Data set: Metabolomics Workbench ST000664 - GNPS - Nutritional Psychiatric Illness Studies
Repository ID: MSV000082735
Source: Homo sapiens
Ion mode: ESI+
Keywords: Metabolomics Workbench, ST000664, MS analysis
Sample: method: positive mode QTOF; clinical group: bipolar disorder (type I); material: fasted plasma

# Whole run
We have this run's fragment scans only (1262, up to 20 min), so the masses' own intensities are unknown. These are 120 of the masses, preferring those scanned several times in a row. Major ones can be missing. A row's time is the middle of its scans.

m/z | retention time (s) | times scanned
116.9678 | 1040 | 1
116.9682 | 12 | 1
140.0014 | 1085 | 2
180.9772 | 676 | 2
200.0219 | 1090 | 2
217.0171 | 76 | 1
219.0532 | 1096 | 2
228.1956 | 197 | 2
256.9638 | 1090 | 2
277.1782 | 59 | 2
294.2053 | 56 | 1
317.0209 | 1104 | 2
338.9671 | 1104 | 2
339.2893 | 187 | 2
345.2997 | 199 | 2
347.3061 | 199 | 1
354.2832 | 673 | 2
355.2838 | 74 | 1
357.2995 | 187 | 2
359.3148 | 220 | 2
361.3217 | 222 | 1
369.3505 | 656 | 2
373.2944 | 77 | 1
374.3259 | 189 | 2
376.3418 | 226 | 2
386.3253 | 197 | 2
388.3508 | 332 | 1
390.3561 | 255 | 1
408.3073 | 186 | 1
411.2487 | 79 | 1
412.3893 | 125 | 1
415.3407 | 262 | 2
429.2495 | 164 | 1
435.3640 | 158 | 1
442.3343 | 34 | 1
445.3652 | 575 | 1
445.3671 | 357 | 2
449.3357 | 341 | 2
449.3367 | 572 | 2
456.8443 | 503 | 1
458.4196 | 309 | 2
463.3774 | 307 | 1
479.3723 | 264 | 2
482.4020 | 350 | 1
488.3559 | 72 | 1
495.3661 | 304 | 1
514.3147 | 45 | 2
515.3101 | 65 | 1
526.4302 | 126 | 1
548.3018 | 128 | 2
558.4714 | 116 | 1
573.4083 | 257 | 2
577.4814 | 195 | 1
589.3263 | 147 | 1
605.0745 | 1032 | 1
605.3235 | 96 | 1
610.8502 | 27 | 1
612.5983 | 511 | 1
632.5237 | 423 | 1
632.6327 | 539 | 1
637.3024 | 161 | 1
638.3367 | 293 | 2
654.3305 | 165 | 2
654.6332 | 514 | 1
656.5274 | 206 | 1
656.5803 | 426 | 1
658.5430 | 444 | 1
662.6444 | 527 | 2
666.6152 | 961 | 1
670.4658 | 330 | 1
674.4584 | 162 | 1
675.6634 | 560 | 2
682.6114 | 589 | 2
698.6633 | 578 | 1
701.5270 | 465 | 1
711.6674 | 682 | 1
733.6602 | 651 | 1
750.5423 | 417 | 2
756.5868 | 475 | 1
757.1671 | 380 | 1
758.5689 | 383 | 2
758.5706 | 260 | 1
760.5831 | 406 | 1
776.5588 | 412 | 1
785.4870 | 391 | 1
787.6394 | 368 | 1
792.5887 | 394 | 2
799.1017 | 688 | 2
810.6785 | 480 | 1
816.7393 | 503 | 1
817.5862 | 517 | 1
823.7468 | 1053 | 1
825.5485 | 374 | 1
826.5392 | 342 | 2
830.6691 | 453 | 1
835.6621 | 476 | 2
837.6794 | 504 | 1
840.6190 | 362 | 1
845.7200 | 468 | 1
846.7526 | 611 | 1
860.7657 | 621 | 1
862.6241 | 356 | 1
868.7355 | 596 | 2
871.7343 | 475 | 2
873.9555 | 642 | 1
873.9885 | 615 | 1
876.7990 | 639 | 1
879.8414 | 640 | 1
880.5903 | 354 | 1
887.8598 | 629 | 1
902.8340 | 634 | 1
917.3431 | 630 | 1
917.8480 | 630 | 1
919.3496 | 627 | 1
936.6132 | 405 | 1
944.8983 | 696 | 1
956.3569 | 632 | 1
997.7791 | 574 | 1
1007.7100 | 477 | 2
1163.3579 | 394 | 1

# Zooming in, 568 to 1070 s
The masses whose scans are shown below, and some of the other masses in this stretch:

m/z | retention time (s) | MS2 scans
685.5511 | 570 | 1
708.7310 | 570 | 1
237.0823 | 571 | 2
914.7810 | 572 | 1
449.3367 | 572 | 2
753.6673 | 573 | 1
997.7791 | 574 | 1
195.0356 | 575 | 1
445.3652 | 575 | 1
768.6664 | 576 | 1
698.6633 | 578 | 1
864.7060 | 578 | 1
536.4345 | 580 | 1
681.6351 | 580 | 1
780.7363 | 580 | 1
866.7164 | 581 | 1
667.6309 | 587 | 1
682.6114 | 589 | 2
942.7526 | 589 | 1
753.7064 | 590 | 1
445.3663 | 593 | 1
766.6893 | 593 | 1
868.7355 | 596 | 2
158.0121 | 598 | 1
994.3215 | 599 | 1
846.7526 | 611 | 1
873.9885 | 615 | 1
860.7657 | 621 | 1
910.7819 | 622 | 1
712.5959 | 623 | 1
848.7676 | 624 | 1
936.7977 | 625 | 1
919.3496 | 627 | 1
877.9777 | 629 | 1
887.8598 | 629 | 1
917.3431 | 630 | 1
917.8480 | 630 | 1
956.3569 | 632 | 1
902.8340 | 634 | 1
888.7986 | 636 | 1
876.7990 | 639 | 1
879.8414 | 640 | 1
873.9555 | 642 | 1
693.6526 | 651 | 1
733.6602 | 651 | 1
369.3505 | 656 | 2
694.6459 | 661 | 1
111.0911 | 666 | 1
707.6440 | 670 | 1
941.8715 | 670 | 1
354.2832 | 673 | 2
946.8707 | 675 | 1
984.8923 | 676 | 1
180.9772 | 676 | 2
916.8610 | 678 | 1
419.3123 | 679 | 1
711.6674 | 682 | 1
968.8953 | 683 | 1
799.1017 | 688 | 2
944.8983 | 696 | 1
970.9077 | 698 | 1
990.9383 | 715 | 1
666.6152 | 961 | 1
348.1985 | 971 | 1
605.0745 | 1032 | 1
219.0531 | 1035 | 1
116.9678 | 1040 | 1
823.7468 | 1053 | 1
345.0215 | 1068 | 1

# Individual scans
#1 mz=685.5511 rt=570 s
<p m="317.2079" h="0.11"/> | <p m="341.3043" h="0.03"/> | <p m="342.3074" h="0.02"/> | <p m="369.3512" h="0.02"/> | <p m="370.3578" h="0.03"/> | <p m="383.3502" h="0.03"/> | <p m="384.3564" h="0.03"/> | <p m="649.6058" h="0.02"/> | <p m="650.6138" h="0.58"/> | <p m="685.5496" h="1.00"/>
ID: The ion is C45H74NaO3+. This ion alone may not settle the call.

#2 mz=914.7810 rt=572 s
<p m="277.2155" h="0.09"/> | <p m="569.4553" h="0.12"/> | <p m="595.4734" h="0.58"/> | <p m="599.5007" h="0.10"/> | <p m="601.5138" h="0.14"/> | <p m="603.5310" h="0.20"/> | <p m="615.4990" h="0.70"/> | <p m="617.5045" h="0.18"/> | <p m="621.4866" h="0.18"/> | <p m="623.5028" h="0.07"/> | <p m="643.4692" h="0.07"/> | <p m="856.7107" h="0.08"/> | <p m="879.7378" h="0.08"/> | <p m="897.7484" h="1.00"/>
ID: The ion is C57H104NO7+.

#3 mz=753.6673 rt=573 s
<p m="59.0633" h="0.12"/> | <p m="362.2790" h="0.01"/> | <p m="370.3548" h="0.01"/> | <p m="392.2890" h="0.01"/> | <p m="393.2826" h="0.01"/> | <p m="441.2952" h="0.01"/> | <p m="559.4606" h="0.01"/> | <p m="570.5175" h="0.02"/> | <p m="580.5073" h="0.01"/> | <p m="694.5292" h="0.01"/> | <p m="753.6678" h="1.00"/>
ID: The ion is C45H89N2O6+. This ion alone may not settle the call.

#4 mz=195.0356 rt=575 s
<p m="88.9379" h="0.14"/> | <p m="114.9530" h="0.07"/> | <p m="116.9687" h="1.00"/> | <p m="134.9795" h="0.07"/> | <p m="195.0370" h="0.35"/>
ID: Likely inorganic or metal-containing ion. Confidence 0.80.

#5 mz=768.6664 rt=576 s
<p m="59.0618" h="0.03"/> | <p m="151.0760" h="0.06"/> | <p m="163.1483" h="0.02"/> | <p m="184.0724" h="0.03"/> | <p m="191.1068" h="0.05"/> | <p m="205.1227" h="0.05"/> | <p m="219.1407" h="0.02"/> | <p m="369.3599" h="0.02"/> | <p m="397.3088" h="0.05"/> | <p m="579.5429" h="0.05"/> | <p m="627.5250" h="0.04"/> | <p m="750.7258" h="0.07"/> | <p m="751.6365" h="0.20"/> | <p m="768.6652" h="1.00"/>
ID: Tentative composition C53H86NO2+. Confidence 0.75.
Peaks: 768.6652 = precursor | 751.6365 = C53H83O2+ loss of NH3 | 579.5429 = C40H69NO+• | 397.3088 = C27H41O2+ | 205.1227 = C13H17O2+ | 191.1068 = C12H15O2+ | 163.1483 = C12H19+ | 151.0760 = C9H11O2+

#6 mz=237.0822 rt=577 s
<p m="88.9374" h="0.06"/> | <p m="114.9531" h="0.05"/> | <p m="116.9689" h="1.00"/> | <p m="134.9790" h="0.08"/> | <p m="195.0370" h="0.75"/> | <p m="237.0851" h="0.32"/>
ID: Likely inorganic or metal-containing ion. Confidence 0.93.

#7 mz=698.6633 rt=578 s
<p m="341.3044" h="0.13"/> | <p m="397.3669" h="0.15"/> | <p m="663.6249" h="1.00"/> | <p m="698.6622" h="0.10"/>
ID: The ion is C43H88NO5+. This scan alone may not settle the call.

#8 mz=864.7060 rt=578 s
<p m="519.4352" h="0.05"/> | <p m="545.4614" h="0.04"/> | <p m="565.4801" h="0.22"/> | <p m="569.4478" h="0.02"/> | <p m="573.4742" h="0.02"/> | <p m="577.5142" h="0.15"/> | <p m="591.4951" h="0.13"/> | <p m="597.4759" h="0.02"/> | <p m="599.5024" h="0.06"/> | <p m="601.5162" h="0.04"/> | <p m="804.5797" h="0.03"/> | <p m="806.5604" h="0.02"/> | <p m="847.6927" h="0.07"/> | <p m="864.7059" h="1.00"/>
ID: Tentative composition C55H94NO6+.

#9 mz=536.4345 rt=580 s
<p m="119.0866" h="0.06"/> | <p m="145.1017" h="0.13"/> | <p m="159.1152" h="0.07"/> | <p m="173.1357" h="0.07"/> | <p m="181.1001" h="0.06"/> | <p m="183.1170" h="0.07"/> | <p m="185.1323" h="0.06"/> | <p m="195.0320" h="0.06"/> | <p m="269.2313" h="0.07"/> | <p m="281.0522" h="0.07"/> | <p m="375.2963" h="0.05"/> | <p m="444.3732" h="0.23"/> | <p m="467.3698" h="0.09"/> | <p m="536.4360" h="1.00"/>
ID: Small ions: 145.1017 C11H13+, 119.0866 C9H11+. No confident formula. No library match.

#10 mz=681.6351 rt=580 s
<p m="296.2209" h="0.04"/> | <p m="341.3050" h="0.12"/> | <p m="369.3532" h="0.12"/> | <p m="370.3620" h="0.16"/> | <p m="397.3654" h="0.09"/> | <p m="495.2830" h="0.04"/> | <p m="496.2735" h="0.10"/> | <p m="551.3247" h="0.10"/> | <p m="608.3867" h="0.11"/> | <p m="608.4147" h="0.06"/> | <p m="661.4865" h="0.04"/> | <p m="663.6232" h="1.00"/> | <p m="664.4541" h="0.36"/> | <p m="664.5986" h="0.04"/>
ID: The ion is C43H85O5+.

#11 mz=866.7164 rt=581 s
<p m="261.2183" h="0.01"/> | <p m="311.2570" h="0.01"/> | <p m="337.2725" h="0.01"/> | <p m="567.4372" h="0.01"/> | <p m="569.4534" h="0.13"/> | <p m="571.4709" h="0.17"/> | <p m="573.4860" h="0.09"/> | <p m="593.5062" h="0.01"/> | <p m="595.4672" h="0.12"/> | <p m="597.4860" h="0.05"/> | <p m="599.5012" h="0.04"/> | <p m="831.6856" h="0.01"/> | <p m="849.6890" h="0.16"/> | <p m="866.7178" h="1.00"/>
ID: The ion is C55H96NO6+.

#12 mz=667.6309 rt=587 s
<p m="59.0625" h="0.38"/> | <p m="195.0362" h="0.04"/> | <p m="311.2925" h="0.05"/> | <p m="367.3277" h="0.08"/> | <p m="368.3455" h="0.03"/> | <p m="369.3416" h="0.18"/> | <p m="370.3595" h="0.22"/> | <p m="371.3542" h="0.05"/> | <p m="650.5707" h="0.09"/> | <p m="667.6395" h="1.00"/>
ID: Tentative composition C41H83N2O4+. This ion alone may not settle the call.

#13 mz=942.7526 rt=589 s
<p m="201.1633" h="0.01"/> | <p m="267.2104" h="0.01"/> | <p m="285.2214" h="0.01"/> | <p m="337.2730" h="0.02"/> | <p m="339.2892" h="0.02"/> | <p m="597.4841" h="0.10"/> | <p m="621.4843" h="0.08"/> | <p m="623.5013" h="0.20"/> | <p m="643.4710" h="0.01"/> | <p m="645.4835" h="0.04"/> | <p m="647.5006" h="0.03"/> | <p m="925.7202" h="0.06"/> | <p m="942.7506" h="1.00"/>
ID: The ion is C61H100NO6+.

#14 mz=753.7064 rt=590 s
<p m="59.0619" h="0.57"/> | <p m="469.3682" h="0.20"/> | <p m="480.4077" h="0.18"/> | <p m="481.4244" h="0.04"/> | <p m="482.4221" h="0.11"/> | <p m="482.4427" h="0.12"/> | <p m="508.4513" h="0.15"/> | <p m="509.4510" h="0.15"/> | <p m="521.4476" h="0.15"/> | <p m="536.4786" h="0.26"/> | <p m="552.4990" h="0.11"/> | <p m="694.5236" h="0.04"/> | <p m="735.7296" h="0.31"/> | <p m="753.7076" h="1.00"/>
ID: The ion is C46H93N2O5+. This ion alone may not settle the call.

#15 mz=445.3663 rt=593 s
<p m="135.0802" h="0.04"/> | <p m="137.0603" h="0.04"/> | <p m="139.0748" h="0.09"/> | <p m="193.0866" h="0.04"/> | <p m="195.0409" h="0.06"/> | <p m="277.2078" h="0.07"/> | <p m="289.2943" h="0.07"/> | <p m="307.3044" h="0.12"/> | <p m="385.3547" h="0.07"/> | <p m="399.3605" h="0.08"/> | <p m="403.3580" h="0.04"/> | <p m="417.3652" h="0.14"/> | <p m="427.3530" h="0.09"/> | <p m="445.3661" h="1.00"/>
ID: Tentative composition C29H49O3+.

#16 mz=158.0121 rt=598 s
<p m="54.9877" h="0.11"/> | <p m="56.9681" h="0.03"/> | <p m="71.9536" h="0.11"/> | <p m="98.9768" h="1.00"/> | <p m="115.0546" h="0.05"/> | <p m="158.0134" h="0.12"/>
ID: Likely inorganic or metal-containing ion. Confidence 0.80.

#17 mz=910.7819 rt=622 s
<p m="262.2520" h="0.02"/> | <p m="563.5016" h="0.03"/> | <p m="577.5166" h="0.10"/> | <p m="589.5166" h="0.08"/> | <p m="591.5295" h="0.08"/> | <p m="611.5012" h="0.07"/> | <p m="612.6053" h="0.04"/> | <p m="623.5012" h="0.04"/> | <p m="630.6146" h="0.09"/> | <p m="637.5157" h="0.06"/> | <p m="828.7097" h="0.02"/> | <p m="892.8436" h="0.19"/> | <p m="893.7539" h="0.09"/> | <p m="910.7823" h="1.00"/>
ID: The ion is C58H104NO6+. Confidence 0.99. Class: Glycerolipids.
Peaks: 910.7823 = precursor | 828.7097 = C52H94NO6+ loss of C6H10 | 637.5157 = C42H69O4+ | 630.6146 = C46H78+• | 623.5012 = C41H67O4+ | 611.5012 = C40H67O4+ | 589.5166 = C38H69O4+ | 577.5166 = C37H69O4+ | 563.5016 = C36H67O4+ | 262.2520 = C18H32N+

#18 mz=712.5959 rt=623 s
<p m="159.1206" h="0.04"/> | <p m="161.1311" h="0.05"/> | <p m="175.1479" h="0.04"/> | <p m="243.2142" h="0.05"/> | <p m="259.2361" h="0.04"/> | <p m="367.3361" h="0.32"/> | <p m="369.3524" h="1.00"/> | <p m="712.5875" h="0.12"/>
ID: A weak lead: CE 22:7, C49H74O2, [M+NH4]+. Confidence 0.64.
Peaks: 369.3524 = C27H45+ | 367.3361 = C27H43+ | 175.1479 = C13H19+

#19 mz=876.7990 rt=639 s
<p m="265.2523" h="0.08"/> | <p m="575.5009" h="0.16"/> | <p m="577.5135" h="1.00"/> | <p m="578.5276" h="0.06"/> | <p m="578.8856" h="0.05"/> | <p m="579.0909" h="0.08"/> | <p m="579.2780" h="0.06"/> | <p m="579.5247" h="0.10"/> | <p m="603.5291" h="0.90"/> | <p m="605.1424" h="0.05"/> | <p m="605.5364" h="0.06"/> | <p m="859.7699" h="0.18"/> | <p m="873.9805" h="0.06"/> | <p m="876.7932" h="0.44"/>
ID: Tentative composition C55H106NO6+. This ion alone may not settle the call.

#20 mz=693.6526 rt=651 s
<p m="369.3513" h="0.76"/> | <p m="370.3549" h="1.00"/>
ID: Tentative composition C48H85O2+.

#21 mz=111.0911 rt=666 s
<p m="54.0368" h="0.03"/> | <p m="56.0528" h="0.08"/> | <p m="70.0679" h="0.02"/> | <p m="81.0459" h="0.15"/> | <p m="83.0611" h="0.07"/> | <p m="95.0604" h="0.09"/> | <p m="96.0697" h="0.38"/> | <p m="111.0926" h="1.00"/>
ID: The ion is C6H11N2+.

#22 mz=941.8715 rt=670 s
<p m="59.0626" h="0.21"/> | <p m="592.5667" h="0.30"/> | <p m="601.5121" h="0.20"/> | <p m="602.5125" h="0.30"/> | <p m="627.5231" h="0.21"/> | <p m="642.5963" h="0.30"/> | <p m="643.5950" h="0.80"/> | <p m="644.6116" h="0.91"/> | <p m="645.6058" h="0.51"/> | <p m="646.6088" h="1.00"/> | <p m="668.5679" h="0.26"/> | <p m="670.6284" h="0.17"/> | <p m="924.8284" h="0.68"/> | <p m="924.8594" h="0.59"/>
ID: Tentative composition C61H114NO5+. The selected precursor is its M+1 isotope peak. Confidence 0.75.

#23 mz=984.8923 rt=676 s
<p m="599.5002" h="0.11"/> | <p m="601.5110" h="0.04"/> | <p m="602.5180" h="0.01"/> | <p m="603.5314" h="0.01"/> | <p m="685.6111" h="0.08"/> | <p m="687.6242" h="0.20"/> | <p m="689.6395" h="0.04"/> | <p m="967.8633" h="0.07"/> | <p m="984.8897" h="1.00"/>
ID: The ion is C63H118NO6+. This scan alone may not settle the call.

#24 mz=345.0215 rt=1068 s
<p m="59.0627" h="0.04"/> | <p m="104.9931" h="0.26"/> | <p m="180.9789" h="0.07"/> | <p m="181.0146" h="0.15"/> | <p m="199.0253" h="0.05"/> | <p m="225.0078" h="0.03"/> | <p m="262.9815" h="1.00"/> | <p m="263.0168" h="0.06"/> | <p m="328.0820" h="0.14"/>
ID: Formula candidates: C10H10N4O8P+, score 0.16. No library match.

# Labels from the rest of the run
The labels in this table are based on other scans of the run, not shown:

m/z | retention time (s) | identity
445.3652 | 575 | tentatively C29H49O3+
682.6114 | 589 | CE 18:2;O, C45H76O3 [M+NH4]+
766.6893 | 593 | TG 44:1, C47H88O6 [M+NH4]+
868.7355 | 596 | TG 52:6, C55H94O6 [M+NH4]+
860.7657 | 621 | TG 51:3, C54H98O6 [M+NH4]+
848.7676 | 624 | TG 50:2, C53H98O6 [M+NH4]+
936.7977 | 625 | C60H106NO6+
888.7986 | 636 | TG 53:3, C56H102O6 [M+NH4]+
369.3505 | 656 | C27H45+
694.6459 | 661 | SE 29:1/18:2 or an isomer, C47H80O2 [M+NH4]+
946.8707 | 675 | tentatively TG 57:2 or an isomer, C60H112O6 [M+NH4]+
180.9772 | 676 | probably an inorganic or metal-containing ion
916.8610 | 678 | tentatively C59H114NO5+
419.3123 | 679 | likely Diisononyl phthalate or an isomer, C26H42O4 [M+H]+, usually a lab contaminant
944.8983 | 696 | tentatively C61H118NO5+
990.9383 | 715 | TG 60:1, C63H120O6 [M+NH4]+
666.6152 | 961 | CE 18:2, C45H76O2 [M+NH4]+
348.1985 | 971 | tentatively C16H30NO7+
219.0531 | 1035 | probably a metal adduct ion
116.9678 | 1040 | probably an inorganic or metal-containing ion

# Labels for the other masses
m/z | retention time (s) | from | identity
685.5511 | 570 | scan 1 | probably C45H74NaO3+
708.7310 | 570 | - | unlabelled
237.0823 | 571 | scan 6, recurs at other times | probably an inorganic or metal-containing ion (perhaps background, or a peak's tail)
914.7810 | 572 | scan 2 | probably C57H104NO7+
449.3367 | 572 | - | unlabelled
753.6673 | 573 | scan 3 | probably C45H89N2O6+
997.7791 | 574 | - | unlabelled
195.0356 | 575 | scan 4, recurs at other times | probably an inorganic or metal-containing ion (perhaps background, or a peak's tail)
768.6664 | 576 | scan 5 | tentatively C53H86NO2+
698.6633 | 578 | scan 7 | probably C43H88NO5+
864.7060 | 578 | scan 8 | tentatively C55H94NO6+
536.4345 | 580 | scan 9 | unlabelled
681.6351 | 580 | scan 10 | probably C43H85O5+
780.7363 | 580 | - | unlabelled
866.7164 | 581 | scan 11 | probably C55H96NO6+
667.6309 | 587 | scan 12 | tentatively C41H83N2O4+
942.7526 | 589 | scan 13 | probably C61H100NO6+
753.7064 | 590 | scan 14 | probably C46H93N2O5+
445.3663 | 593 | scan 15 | tentatively C29H49O3+
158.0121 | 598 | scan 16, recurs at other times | probably an inorganic or metal-containing ion (perhaps background, or a peak's tail)
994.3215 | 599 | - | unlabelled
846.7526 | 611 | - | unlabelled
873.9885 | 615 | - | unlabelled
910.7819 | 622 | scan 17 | C58H104NO6+
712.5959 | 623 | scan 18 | tentatively CE 22:7, C49H74O2 [M+NH4]+
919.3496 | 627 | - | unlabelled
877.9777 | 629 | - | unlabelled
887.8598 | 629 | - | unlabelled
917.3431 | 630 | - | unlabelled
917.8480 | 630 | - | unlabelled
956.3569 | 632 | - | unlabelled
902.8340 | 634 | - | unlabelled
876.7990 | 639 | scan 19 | tentatively C55H106NO6+
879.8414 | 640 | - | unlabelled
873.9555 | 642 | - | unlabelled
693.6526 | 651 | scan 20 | tentatively C48H85O2+
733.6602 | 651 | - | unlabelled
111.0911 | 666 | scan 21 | probably C6H11N2+
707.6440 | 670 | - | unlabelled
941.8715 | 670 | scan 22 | perhaps an isotope peak of C61H114NO5+
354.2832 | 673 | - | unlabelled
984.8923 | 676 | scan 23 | probably C63H118NO6+
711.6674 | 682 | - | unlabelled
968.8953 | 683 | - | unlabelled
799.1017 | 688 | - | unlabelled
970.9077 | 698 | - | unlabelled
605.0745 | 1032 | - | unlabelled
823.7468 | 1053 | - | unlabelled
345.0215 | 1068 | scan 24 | unlabelled